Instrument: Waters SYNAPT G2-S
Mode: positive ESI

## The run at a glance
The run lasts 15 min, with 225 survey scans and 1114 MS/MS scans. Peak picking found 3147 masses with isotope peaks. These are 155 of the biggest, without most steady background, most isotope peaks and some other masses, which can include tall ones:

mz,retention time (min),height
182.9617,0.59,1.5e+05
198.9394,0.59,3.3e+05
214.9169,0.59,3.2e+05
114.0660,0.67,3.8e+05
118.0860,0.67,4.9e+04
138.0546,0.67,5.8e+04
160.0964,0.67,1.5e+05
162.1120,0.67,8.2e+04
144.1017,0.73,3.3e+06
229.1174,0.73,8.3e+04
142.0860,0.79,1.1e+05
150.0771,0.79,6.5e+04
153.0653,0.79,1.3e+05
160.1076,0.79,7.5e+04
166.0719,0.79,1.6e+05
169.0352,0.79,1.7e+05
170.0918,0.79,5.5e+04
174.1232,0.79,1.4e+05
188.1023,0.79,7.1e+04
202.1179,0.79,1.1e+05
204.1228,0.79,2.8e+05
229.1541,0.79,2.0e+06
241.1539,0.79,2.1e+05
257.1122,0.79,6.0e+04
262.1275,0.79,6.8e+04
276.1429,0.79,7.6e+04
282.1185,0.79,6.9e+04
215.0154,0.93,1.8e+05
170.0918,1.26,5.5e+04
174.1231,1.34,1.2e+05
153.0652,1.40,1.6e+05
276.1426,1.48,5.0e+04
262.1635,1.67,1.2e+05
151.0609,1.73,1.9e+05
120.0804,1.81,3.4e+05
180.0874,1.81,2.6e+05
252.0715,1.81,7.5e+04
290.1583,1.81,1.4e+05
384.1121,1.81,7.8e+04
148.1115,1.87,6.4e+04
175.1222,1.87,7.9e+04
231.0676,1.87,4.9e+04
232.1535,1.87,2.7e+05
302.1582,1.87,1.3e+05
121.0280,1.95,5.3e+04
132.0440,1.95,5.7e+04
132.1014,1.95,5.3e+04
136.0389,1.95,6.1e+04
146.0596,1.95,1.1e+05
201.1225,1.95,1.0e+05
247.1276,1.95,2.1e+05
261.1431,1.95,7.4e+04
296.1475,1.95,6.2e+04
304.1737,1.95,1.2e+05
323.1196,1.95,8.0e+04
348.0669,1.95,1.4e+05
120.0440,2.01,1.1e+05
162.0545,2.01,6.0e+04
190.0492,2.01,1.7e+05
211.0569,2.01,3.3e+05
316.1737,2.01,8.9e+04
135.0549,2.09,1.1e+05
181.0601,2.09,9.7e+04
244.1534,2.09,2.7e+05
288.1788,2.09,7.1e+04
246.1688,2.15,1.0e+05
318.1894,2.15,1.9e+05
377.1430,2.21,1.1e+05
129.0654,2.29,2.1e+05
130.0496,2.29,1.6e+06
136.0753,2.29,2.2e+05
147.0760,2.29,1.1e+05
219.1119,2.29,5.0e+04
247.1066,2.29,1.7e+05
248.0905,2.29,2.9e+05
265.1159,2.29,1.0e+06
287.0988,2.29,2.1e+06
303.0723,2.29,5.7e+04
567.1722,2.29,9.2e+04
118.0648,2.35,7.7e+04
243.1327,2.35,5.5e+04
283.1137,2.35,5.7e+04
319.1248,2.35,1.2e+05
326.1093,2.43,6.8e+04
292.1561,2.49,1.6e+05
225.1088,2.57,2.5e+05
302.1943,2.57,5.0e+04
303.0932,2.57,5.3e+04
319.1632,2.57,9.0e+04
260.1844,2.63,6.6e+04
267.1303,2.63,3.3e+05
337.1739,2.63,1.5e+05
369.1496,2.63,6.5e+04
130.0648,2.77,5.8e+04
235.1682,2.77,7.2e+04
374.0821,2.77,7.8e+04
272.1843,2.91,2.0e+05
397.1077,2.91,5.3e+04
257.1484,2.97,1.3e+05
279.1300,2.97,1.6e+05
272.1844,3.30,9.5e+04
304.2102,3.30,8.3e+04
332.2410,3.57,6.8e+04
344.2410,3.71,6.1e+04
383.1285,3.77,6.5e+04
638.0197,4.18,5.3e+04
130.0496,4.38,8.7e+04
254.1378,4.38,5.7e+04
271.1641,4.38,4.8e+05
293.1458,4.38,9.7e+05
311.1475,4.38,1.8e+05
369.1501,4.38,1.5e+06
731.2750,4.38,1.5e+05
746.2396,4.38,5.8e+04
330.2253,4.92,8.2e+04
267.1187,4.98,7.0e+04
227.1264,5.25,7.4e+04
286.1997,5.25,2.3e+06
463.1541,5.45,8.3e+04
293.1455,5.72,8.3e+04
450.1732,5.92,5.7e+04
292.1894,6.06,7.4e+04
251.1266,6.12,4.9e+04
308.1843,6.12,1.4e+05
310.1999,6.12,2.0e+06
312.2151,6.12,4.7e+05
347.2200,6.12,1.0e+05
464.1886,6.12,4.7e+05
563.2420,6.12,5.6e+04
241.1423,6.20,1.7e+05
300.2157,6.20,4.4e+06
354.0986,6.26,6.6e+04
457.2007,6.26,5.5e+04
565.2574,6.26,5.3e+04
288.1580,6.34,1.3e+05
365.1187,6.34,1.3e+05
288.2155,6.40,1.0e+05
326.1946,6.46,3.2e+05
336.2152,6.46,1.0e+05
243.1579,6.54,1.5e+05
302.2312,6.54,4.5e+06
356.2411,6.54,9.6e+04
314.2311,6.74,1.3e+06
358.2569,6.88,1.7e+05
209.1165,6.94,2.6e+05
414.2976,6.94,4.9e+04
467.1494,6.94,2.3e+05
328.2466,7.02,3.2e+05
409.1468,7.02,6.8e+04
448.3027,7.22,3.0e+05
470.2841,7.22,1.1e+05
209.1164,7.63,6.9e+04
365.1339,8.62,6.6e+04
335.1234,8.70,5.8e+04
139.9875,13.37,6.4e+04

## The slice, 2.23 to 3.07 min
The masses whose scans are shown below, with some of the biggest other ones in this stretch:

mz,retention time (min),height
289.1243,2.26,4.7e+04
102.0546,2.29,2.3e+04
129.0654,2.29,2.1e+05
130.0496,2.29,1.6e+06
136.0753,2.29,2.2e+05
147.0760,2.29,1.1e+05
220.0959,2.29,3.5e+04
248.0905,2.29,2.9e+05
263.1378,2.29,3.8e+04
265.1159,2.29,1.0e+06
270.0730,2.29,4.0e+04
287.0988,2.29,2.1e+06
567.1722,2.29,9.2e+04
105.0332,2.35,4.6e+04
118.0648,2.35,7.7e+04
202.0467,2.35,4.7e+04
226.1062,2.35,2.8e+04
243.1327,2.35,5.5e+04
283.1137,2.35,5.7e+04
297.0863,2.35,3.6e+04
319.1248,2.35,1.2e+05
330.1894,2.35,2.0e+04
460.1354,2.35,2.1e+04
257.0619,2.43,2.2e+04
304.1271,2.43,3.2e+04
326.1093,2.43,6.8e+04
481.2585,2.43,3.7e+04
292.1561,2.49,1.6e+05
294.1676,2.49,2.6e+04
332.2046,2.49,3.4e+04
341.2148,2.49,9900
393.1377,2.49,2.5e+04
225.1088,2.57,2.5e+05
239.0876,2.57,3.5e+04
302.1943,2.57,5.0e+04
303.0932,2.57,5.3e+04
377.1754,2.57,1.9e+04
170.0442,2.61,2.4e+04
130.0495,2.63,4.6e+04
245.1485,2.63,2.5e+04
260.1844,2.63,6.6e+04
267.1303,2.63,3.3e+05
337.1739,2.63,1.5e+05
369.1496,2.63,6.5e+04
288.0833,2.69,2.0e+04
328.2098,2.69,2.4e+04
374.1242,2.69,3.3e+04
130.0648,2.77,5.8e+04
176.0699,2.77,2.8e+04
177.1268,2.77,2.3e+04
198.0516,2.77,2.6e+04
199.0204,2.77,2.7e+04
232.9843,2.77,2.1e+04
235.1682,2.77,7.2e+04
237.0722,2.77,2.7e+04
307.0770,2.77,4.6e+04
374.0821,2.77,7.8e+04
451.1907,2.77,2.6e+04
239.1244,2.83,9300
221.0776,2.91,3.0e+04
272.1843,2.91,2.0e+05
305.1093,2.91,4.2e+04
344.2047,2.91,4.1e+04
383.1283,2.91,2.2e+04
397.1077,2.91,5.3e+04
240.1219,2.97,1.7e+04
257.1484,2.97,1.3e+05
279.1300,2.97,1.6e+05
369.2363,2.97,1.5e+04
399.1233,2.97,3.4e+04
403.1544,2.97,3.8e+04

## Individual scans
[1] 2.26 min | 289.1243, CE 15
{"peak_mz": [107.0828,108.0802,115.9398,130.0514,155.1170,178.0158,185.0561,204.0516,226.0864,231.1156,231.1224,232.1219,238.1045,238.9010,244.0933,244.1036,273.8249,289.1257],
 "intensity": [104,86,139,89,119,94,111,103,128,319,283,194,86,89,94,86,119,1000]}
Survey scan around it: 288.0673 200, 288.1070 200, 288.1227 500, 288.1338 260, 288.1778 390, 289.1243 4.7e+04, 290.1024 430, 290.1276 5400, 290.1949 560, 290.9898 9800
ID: Neutral losses: CH3NO to 244.1036. Formula: undetermined. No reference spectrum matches.

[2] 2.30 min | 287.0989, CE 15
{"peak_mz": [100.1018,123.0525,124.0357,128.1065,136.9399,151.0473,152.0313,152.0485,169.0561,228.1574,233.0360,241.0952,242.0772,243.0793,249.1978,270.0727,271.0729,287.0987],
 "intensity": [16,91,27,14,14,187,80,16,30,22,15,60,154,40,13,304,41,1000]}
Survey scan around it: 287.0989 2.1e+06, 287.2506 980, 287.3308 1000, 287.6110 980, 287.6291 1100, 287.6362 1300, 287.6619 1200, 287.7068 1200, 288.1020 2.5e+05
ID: Best structure, with high confidence: Phenylacetylglutamine, NC(=O)CCC(NC(=O)Cc1ccccc1)C(=O)O (C13H16N2O4, [M+Na]+). Likely class: Carboxylic acids and derivatives.
Structure candidates for C13H16N2O4 [M+Na]+, most likely first:
- Phenylacetylglutamine, NC(=O)CCC(NC(=O)Cc1ccccc1)C(=O)O (0.90)
- not listed (0.10)
Annotated peaks:
- 123.0525: C4H8N2NaO+
- 124.0357: C4H7NNaO2+
- 128.1065: C7H14NO+
- 151.0473: C5H8N2NaO2+
- 152.0313: C5H7NNaO3+
- 241.0952: C12H14N2NaO2+
- 242.0772: C12H13NNaO3+
- 270.0727: C13H13NNaO4+
- 287.0987: precursor

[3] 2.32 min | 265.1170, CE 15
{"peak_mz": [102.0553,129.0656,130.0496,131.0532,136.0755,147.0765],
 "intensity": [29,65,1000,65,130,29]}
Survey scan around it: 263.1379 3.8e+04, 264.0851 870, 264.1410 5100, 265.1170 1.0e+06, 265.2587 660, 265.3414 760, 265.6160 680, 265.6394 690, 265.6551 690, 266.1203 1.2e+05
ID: Appears at about the same time as scan 2, and together they fit one molecule, C13H16N2O4, as [M+Na]+ there and [M+H]+ here. Best structure, with high confidence: Phenylacetylglutamine, NC(=O)CCC(NC(=O)Cc1ccccc1)C(=O)O (C13H16N2O4, [M+H]+).
Structure candidates for C13H16N2O4 [M+H]+, most likely first:
- Phenylacetylglutamine, NC(=O)CCC(NC(=O)Cc1ccccc1)C(=O)O (0.94)
- not listed (0.06)
Annotated peaks:
- 129.0656: C5H9N2O2+
- 130.0496: C5H8NO3+ (*C(CCC(N)=O)C(=O)O)
- 136.0755: C8H10NO+ (*NC(=O)Cc1ccccc1)

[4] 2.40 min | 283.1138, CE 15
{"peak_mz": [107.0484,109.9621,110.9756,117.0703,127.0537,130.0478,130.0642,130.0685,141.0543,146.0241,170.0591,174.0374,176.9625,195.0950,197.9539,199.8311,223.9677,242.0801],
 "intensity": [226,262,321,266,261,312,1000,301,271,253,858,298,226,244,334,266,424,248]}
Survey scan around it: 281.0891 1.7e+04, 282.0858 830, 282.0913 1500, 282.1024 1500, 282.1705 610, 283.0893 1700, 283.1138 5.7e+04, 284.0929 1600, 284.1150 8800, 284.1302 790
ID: Fragments with one fitting formula: 117.0703 C9H9+. Formula: undetermined. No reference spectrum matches.

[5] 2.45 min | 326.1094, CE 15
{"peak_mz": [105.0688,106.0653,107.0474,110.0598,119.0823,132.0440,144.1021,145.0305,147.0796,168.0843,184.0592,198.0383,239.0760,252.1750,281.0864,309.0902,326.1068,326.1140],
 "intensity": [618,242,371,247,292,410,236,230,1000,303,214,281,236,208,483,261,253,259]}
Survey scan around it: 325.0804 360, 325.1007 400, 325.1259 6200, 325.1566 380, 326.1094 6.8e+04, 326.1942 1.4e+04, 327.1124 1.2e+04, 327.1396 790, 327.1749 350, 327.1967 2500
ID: Tentatively indol-3-ylacetylglutamine, NC(=O)CCC(NC(=O)Cc1c[nH]c2ccccc12)C(=O)O (C15H17N3O4, [M+Na]+). Likely class: Carboxylic acids and derivatives. A better scan would help confirm this.
Structure candidates for C15H17N3O4 [M+Na]+, most likely first:
- indol-3-ylacetylglutamine, NC(=O)CCC(NC(=O)Cc1c[nH]c2ccccc12)C(=O)O (0.69)
- NC(=O)CCC(NC(=O)Cc1cc2ccccc2[nH]1)C(=O)O (0.03)
- not listed (0.28)
Annotated peaks:
- 106.0653: C7H8N+
- 107.0474: C5H8NaO+
- 110.0598: C6H8NO+
- 132.0440: C8H6NO+
- 144.1021: C7H14NO2+
- 147.0796: C10H11O+
- 326.1140: precursor

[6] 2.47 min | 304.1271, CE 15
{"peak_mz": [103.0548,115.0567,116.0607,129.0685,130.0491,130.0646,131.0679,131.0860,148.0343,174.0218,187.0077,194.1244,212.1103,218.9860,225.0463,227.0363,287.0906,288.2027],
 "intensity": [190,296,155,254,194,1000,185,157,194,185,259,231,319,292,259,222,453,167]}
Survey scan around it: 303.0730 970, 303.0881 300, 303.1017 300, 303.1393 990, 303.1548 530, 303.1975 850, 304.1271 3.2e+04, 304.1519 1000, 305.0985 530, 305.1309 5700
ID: Appears at about the same time as scan 5, and the two masses fit one molecule, C15H17N3O4, as [M+Na]+ there and [M+H]+ here. So this ion is probably C15H18N3O4+.

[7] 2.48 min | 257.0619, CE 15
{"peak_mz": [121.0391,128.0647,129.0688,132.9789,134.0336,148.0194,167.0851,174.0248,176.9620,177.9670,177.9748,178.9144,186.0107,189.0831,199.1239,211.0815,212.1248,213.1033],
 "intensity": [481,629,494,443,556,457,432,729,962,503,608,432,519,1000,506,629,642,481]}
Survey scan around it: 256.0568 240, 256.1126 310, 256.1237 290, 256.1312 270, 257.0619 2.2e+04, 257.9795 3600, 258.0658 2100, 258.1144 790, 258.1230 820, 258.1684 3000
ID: Best ion formula, uncertain: C15H11O4+. The selected precursor is its M+2 isotope peak.

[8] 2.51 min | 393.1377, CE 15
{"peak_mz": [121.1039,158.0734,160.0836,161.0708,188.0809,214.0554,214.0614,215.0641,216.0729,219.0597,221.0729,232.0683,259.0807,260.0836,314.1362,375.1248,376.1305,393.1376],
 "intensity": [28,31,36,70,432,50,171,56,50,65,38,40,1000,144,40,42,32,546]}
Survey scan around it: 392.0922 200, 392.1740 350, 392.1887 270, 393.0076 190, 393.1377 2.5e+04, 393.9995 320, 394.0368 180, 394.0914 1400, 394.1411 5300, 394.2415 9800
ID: Ion C17H21N4O7+, likely [M+H]+ of C17H20N4O7; structure open. Likely class: Pteridines and derivatives.
Structure candidates for C17H20N4O7 [M+H]+, most likely first:
- Cc1cc2nc3c(=O)[nH]c(=O)nc-3n(CC(O)C(O)C(O)CO)c2cc1CO (0.17)
- Riboflavol, Cc1cc2nc3c(=O)n(O)c(=O)nc-3n(CC(O)C(O)C(O)CO)c2cc1C (0.10)
- Cc1cc2c(nc3c(=O)[nH]c(=O)nc-3n2CC(O)C(O)C(O)CO)c(O)c1C (in silico) (0.06)
- Cc1cc2nc3c(=O)[nH]c(=O)nc-3n(CC(O)C(O)C(O)CO)c2c(O)c1C (in silico) (0.04)
- not listed (0.63)
Annotated peaks:
- 161.0708: C9H9N2O+
- 188.0809: C10H10N3O+
- 214.0614: C11H8N3O2+
- 219.0597: C7H11N2O6+
- 393.1376: precursor

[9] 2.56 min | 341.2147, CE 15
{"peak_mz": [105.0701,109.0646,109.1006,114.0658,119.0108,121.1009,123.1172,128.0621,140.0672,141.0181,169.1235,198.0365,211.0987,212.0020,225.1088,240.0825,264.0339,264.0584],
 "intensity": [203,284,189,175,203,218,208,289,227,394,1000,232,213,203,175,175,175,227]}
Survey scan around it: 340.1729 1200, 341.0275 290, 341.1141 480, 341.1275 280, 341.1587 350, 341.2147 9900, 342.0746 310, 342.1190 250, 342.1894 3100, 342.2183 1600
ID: Fragments with one fitting formula: 169.1235 C10H17O2+, 123.1172 C9H15+, 105.0701 C8H9+. Formula: undetermined. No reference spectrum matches.

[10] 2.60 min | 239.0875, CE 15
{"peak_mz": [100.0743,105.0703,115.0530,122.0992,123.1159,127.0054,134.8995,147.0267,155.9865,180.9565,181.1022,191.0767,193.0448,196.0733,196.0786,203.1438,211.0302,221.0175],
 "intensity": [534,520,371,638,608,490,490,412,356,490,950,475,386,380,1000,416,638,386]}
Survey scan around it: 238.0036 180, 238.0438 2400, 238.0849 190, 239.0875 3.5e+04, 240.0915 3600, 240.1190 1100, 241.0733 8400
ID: Neutral losses: C2H6O to 193.0448. Formula: undetermined. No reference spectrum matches.

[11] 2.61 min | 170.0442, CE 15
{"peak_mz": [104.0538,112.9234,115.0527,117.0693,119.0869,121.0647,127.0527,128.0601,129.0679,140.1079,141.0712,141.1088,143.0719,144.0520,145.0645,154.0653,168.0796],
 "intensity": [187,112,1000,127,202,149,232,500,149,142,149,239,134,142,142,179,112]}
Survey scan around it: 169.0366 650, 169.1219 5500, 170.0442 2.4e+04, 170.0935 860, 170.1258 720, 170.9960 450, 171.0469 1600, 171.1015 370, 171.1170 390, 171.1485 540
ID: Best ion formula, uncertain: C7H8NO4+. A better scan would help confirm this. Much of the strong signal is not assigned to this ion.

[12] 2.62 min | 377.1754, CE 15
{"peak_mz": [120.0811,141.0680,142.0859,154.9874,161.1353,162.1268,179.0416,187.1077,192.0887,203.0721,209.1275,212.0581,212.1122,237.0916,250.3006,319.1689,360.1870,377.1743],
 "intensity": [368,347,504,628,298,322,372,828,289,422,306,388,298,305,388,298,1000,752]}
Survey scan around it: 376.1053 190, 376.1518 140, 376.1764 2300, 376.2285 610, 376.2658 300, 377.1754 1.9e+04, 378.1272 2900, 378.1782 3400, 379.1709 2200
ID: Fragments with one fitting formula: 120.0811 C8H10N+. Commonly read as 120.0811 (phenylalanine immonium), though other structures fit. Formula: undetermined. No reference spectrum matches.

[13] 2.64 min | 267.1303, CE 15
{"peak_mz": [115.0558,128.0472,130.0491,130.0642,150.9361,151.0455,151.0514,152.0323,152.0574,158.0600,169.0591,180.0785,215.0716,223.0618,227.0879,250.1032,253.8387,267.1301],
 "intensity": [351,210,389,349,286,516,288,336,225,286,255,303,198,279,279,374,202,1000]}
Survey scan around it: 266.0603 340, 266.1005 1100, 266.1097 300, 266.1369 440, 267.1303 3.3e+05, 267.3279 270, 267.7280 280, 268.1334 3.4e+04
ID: Best ion formula, uncertain: C11H20N2NaO4+. A better scan would help confirm this.

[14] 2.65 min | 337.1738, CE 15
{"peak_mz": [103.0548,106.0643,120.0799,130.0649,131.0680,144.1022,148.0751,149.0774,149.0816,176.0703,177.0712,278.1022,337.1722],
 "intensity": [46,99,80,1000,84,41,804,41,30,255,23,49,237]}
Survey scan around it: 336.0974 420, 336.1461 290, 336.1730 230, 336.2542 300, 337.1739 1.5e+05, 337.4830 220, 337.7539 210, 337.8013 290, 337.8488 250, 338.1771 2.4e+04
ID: Best ion formula, uncertain: C17H25N2O5+. Another ion of the same compound would help confirm this.
Annotated peaks:
- 103.0548: C8H7+
- 106.0643: C7H8N+
- 120.0799: C8H10N+
- 130.0649: C9H8N+
- 144.1022: C7H14NO2+
- 148.0751: C9H10NO+
- 176.0703: C10H10NO2+
- 278.1022: C14H16NO5+
- 337.1722: precursor

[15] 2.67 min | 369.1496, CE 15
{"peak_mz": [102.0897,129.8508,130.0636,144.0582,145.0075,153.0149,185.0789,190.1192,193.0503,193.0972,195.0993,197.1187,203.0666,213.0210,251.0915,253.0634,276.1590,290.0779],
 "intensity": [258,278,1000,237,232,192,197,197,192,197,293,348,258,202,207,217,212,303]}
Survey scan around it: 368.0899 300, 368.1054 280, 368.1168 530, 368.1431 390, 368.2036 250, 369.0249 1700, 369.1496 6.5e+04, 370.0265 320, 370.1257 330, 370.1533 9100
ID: Best ion formula, uncertain: C16H26NaO8+. A better scan would help confirm this.
Annotated peaks:
- 153.0149: C5H6NaO4+
- 185.0789: C7H14NaO4+
- 193.0503: C10H9O4+
- 195.0993: C9H16NaO3+
- 197.1187: C11H17O3+
- 203.0666: C10H12NaO3+
- 251.0915: C13H15O5+

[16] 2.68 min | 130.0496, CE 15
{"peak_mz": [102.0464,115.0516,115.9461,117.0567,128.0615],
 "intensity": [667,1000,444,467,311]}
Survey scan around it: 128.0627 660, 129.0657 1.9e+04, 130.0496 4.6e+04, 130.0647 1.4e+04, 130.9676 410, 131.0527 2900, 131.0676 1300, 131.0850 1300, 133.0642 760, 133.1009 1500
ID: Comes out with scan 13, whose fragments include this mass, so it may be a piece broken off in the ion source. Going by this scan only: Best ion formula, uncertain: C5H8NO3+. Much of the strong signal is not assigned to this ion.

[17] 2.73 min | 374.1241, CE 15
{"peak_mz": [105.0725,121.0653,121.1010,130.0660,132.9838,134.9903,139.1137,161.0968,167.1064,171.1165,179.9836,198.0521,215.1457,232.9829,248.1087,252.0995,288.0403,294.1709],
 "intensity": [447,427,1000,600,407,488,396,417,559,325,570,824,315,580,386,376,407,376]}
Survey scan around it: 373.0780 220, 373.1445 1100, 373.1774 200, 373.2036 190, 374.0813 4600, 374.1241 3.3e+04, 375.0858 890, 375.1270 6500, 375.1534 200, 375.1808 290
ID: Ion C16H24NO7S+, likely [M+H]+ of C16H23NO7S; structure open. A better scan would help confirm this.
Structure candidates for C16H23NO7S [M+H]+, most likely first:
- O=C(CCCCc1ccc(O)c(OS(=O)(=O)O)c1)N1CCC(O)CC1 (0.25)
- not listed (0.75)
Annotated peaks:
- 105.0725: C5H13S+
- 121.0653: C8H9O+
- 121.1010: C9H13+
- 130.0660: C9H8N+
- 161.0968: C11H13O+
- 167.1064: C10H15O2+
- 171.1165: C13H15+
- 248.1087: C14H18NOS+
- 294.1709: C16H24NO4+

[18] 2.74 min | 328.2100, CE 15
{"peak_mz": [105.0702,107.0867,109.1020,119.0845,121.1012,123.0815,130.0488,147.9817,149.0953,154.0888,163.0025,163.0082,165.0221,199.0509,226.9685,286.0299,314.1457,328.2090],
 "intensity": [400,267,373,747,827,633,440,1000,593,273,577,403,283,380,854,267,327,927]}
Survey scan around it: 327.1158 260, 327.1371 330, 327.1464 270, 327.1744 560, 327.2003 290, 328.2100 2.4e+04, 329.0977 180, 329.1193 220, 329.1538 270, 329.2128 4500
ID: Best ion formula, uncertain: C17H30NO5+. This spectrum alone may not be enough to confirm it.

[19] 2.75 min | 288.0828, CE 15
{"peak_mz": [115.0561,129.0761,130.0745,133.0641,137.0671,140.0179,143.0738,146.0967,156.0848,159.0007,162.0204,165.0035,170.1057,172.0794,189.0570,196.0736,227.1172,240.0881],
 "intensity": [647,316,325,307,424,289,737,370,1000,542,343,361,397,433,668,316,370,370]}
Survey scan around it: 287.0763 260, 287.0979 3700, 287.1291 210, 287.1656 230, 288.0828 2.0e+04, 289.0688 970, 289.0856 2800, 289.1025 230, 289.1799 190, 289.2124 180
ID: Fragments with one fitting formula: 146.0967 C10H12N+. Formula: undetermined. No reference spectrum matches.

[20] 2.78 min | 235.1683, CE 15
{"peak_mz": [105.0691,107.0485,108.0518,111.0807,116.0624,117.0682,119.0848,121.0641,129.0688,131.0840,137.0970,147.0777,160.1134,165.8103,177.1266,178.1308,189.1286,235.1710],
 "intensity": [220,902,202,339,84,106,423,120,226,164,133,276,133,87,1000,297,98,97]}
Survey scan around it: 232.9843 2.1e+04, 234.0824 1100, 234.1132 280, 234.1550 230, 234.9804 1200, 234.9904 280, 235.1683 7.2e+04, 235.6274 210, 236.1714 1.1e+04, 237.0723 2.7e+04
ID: Best ion formula, uncertain: C15H23O2+.
Annotated peaks:
- 105.0691: C8H9+
- 107.0485: C7H7O+
- 111.0807: C7H11O+
- 119.0848: C9H11+
- 121.0641: C8H9O+
- 129.0688: C10H9+
- 137.0970: C9H13O+
- 177.1266: C12H17O+
- 189.1286: C13H17O+
- 235.1710: precursor

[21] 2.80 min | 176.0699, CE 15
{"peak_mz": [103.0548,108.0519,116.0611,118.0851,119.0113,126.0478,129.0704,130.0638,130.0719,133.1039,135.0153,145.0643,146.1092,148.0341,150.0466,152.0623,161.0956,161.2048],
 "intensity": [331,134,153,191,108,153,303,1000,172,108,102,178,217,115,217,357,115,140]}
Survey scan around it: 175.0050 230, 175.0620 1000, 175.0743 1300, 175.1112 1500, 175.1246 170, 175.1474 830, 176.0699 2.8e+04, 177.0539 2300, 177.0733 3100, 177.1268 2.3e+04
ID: Best ion formula, uncertain: C10H10NO2+.

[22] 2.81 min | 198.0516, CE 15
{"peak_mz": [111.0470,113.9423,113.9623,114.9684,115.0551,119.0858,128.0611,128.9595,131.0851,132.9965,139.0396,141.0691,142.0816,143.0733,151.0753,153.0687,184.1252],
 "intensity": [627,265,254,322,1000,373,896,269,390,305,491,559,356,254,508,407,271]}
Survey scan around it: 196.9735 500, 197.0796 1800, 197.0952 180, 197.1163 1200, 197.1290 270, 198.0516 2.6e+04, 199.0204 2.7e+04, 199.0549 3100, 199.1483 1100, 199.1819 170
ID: Best ion formula, uncertain: C10H9NNaO2+. Another ion of the same compound would help confirm this. Much of the strong signal is not assigned to this ion.

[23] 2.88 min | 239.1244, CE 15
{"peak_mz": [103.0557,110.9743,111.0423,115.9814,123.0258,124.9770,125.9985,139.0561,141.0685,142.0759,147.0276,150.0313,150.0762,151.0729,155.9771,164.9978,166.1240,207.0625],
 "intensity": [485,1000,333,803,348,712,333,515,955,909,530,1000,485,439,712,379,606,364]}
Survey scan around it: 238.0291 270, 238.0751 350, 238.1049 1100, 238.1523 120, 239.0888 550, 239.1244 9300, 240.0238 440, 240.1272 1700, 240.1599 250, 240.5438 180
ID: Fragments with one fitting formula: 166.1240 C10H16NO+. Formula: undetermined. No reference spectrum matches.

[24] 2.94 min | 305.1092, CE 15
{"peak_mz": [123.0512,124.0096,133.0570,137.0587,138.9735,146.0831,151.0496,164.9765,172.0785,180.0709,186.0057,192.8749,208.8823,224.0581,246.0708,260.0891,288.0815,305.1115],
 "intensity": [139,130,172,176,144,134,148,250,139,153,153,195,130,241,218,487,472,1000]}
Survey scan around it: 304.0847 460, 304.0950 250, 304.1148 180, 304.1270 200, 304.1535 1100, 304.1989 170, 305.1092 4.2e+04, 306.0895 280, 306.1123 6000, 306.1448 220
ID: Neutral losses: NH3 to 288.0815, CH3NO to 260.0891. Ranked ion formulas (unconfirmed): C11H21N4O2S2+, score 0.28. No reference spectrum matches.

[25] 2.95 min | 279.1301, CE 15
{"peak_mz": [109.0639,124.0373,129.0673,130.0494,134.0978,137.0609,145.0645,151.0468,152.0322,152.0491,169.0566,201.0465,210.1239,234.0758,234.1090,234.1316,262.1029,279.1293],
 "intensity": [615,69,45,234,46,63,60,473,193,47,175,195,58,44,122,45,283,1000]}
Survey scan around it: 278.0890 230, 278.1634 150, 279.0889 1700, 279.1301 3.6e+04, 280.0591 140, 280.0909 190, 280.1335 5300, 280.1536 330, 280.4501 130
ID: Best ion formula, uncertain: C12H20N2NaO4+. Another ion of the same compound would help confirm this.
Annotated peaks:
- 109.0639: C7H9O+
- 124.0373: C4H7NNaO2+
- 130.0494: C5H8NO3+
- 134.0978: C9H12N+
- 137.0609: C8H9O2+
- 145.0645: C10H9O+
- 151.0468: C5H8N2NaO2+
- 152.0322: C5H7NNaO3+
- 234.0758: C10H13NNaO4+
- 234.1090: C11H17NNaO3+
- 262.1029: C12H17NNaO4+
- 279.1293: precursor

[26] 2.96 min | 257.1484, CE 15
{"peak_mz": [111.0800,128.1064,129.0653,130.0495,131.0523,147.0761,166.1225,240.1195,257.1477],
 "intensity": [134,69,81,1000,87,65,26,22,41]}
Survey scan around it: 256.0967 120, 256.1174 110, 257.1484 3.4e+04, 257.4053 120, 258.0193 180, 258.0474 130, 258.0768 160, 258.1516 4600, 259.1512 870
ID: Ion C12H21N2O4+, likely [M+H]+ of C12H20N2O4; structure open.
Structure candidates for C12H20N2O4 [M+H]+, most likely first:
- C=CCCCCC(=O)NC(CCC(N)=O)C(=O)O (in silico) (0.08)
- N(2)-[(2E)-3-methylhex-2-enoyl]-glutamine, CCCC(C)=CC(=O)NC(CCC(N)=O)C(=O)O (0.03)
- not listed (0.89)
Annotated peaks:
- 111.0800: C7H11O+
- 128.1064: C7H14NO+
- 129.0653: C5H9N2O2+
- 130.0495: C5H8NO3+
- 147.0761: C5H11N2O3+
- 257.1477: precursor

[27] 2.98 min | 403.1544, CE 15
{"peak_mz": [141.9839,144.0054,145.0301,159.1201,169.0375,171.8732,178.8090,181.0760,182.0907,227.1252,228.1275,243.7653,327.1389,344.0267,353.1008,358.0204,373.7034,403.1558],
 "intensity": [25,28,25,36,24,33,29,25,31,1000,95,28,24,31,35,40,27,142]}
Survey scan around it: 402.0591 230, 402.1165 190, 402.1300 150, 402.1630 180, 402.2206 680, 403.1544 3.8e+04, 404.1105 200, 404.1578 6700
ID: Composition C16H28NaO10+; not identified further. A better scan would help confirm this.
Annotated peaks:
- 227.1252: C10H20NaO4+
- 403.1558: precursor

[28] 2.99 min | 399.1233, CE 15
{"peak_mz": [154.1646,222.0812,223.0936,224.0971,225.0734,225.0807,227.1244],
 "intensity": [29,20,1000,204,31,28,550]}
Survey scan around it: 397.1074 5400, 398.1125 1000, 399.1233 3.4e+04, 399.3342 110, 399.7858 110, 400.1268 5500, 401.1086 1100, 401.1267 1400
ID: Best ion formula, uncertain: C16H24NaO10+.
Annotated peaks:
- 223.0936: C10H16NaO4+
- 227.1244: C10H20NaO4+

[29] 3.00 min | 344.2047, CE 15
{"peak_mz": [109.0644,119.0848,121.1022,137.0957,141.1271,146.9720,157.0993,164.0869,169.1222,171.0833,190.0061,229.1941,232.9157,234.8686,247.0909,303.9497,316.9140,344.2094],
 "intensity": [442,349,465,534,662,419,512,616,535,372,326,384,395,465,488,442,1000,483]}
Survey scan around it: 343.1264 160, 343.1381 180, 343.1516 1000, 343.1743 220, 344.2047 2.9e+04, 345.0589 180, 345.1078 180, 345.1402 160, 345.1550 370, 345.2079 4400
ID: Best ion formula, uncertain: C17H30NO6+. A better scan would help confirm this. Much of the strong signal is not assigned to this ion.

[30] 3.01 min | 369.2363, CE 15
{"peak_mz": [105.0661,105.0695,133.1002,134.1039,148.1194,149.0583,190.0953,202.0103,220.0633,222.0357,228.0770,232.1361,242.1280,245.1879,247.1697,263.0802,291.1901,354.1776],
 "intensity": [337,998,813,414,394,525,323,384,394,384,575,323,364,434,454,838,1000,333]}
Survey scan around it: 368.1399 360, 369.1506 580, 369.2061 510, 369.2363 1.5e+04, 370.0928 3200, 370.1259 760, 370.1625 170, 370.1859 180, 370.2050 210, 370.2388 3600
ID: Best ion formula, uncertain: C19H33N2O5+. A better scan would help confirm this.
Annotated peaks:
- 105.0661: C3H9N2O2+
- 105.0695: C8H9+
- 133.1002: C10H13+
- 245.1879: C12H25N2O3+
- 247.1697: C16H23O2+
- 291.1901: C13H27N2O5+

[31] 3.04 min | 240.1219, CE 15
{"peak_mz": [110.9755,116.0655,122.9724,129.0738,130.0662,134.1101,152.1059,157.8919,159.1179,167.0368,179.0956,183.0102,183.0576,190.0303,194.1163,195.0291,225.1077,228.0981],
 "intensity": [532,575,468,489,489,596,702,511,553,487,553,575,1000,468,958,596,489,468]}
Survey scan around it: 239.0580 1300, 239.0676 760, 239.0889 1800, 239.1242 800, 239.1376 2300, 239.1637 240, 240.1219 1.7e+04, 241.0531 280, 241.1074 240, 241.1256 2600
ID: Elutes with scan 26, and the two masses fit one molecule, C12H20N2O4, as [M+H]+ there and [M+H-NH3]+ here. That would make the ion C12H18NO4+.

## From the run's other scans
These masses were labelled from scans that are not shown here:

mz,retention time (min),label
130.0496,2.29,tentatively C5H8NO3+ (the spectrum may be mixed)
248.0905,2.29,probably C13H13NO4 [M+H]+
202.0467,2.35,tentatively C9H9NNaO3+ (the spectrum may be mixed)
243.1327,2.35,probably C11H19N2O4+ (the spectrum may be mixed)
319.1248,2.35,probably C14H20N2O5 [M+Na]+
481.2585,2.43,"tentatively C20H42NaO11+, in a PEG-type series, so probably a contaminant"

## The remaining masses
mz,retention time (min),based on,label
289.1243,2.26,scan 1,unlabelled
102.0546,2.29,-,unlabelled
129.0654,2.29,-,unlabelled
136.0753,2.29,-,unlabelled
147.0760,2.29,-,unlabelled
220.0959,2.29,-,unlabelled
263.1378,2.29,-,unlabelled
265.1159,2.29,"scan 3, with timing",probably [M+H]+ of the molecule that gives 287.0988 (Phenylacetylglutamine)
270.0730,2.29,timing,probably an in-source fragment of the molecule that gives 287.0988 (Phenylacetylglutamine)
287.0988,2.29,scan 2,"Phenylacetylglutamine, C13H16N2O4 [M+Na]+"
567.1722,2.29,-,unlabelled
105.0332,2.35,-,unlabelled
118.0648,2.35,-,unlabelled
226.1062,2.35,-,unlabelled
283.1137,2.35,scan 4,unlabelled
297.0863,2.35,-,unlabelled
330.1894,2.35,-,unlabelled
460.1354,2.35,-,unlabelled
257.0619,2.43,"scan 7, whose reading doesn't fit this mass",unlabelled
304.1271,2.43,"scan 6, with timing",probably [M+H]+ of the molecule that gives 326.1093 (tentatively indol-3-ylacetylglutamine)
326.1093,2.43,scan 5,"tentatively indol-3-ylacetylglutamine, C15H17N3O4 [M+Na]+"
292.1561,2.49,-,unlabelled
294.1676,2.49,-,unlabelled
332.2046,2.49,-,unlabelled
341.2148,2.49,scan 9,unlabelled
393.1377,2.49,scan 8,probably C17H20N4O7 [M+H]+
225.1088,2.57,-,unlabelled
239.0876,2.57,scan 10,unlabelled
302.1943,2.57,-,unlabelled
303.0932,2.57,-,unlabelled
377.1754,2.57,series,"likely a PEG-type polymer or detergent, one of a series with steps of C2H4O"
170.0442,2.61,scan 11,tentatively C7H8NO4+ (the spectrum may be mixed)
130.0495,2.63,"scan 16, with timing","C5H8NO3+, probably an in-source fragment of the molecule that gives 267.1303 (tentatively C11H20N2NaO4+)"
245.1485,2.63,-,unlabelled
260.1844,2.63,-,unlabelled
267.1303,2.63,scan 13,tentatively C11H20N2NaO4+
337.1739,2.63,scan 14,tentatively C17H25N2O5+
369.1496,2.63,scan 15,tentatively C16H26NaO8+
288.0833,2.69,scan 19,unlabelled
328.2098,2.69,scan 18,tentatively C17H30NO5+
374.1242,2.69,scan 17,probably C16H23NO7S [M+H]+
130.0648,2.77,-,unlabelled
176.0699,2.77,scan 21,tentatively C10H10NO2+
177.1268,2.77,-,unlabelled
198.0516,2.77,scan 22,tentatively C10H9NNaO2+ (the spectrum may be mixed)
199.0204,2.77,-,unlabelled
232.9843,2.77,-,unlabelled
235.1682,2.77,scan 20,tentatively C15H23O2+
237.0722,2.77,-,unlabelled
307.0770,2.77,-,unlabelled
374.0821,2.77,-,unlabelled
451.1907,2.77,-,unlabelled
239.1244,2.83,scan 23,unlabelled
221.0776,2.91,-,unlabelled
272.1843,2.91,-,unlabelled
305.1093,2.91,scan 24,unlabelled
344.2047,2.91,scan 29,tentatively C17H30NO6+ (the spectrum may be mixed)
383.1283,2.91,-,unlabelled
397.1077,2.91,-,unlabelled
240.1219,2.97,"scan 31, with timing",probably [M+H-NH3]+ of the molecule that gives 257.1484 (C12H20N2O4)
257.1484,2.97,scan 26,probably C12H20N2O4 [M+H]+
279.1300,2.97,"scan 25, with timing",probably [M+Na]+ of the molecule that gives 257.1484 (C12H20N2O4)
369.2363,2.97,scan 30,tentatively C19H33N2O5+
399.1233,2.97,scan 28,tentatively C16H24NaO10+
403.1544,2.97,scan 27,probably C16H28NaO10+

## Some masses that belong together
- At 2.29 min, 3 masses probably come from one molecule, Phenylacetylglutamine (C13H16N2O4): 287.0988 [M+Na]+, 265.1159 [M+H]+ and 270.0730 fragment.
- At 2.43 min, 2 masses probably come from one molecule, tentatively indol-3-ylacetylglutamine (C15H17N3O4): 326.1093 [M+Na]+ and 304.1271 [M+H]+.
- At 2.97 min, 3 masses probably come from one molecule, C12H20N2O4: 257.1484 [M+H]+, 279.1300 [M+Na]+ and 240.1219 [M+H-NH3]+.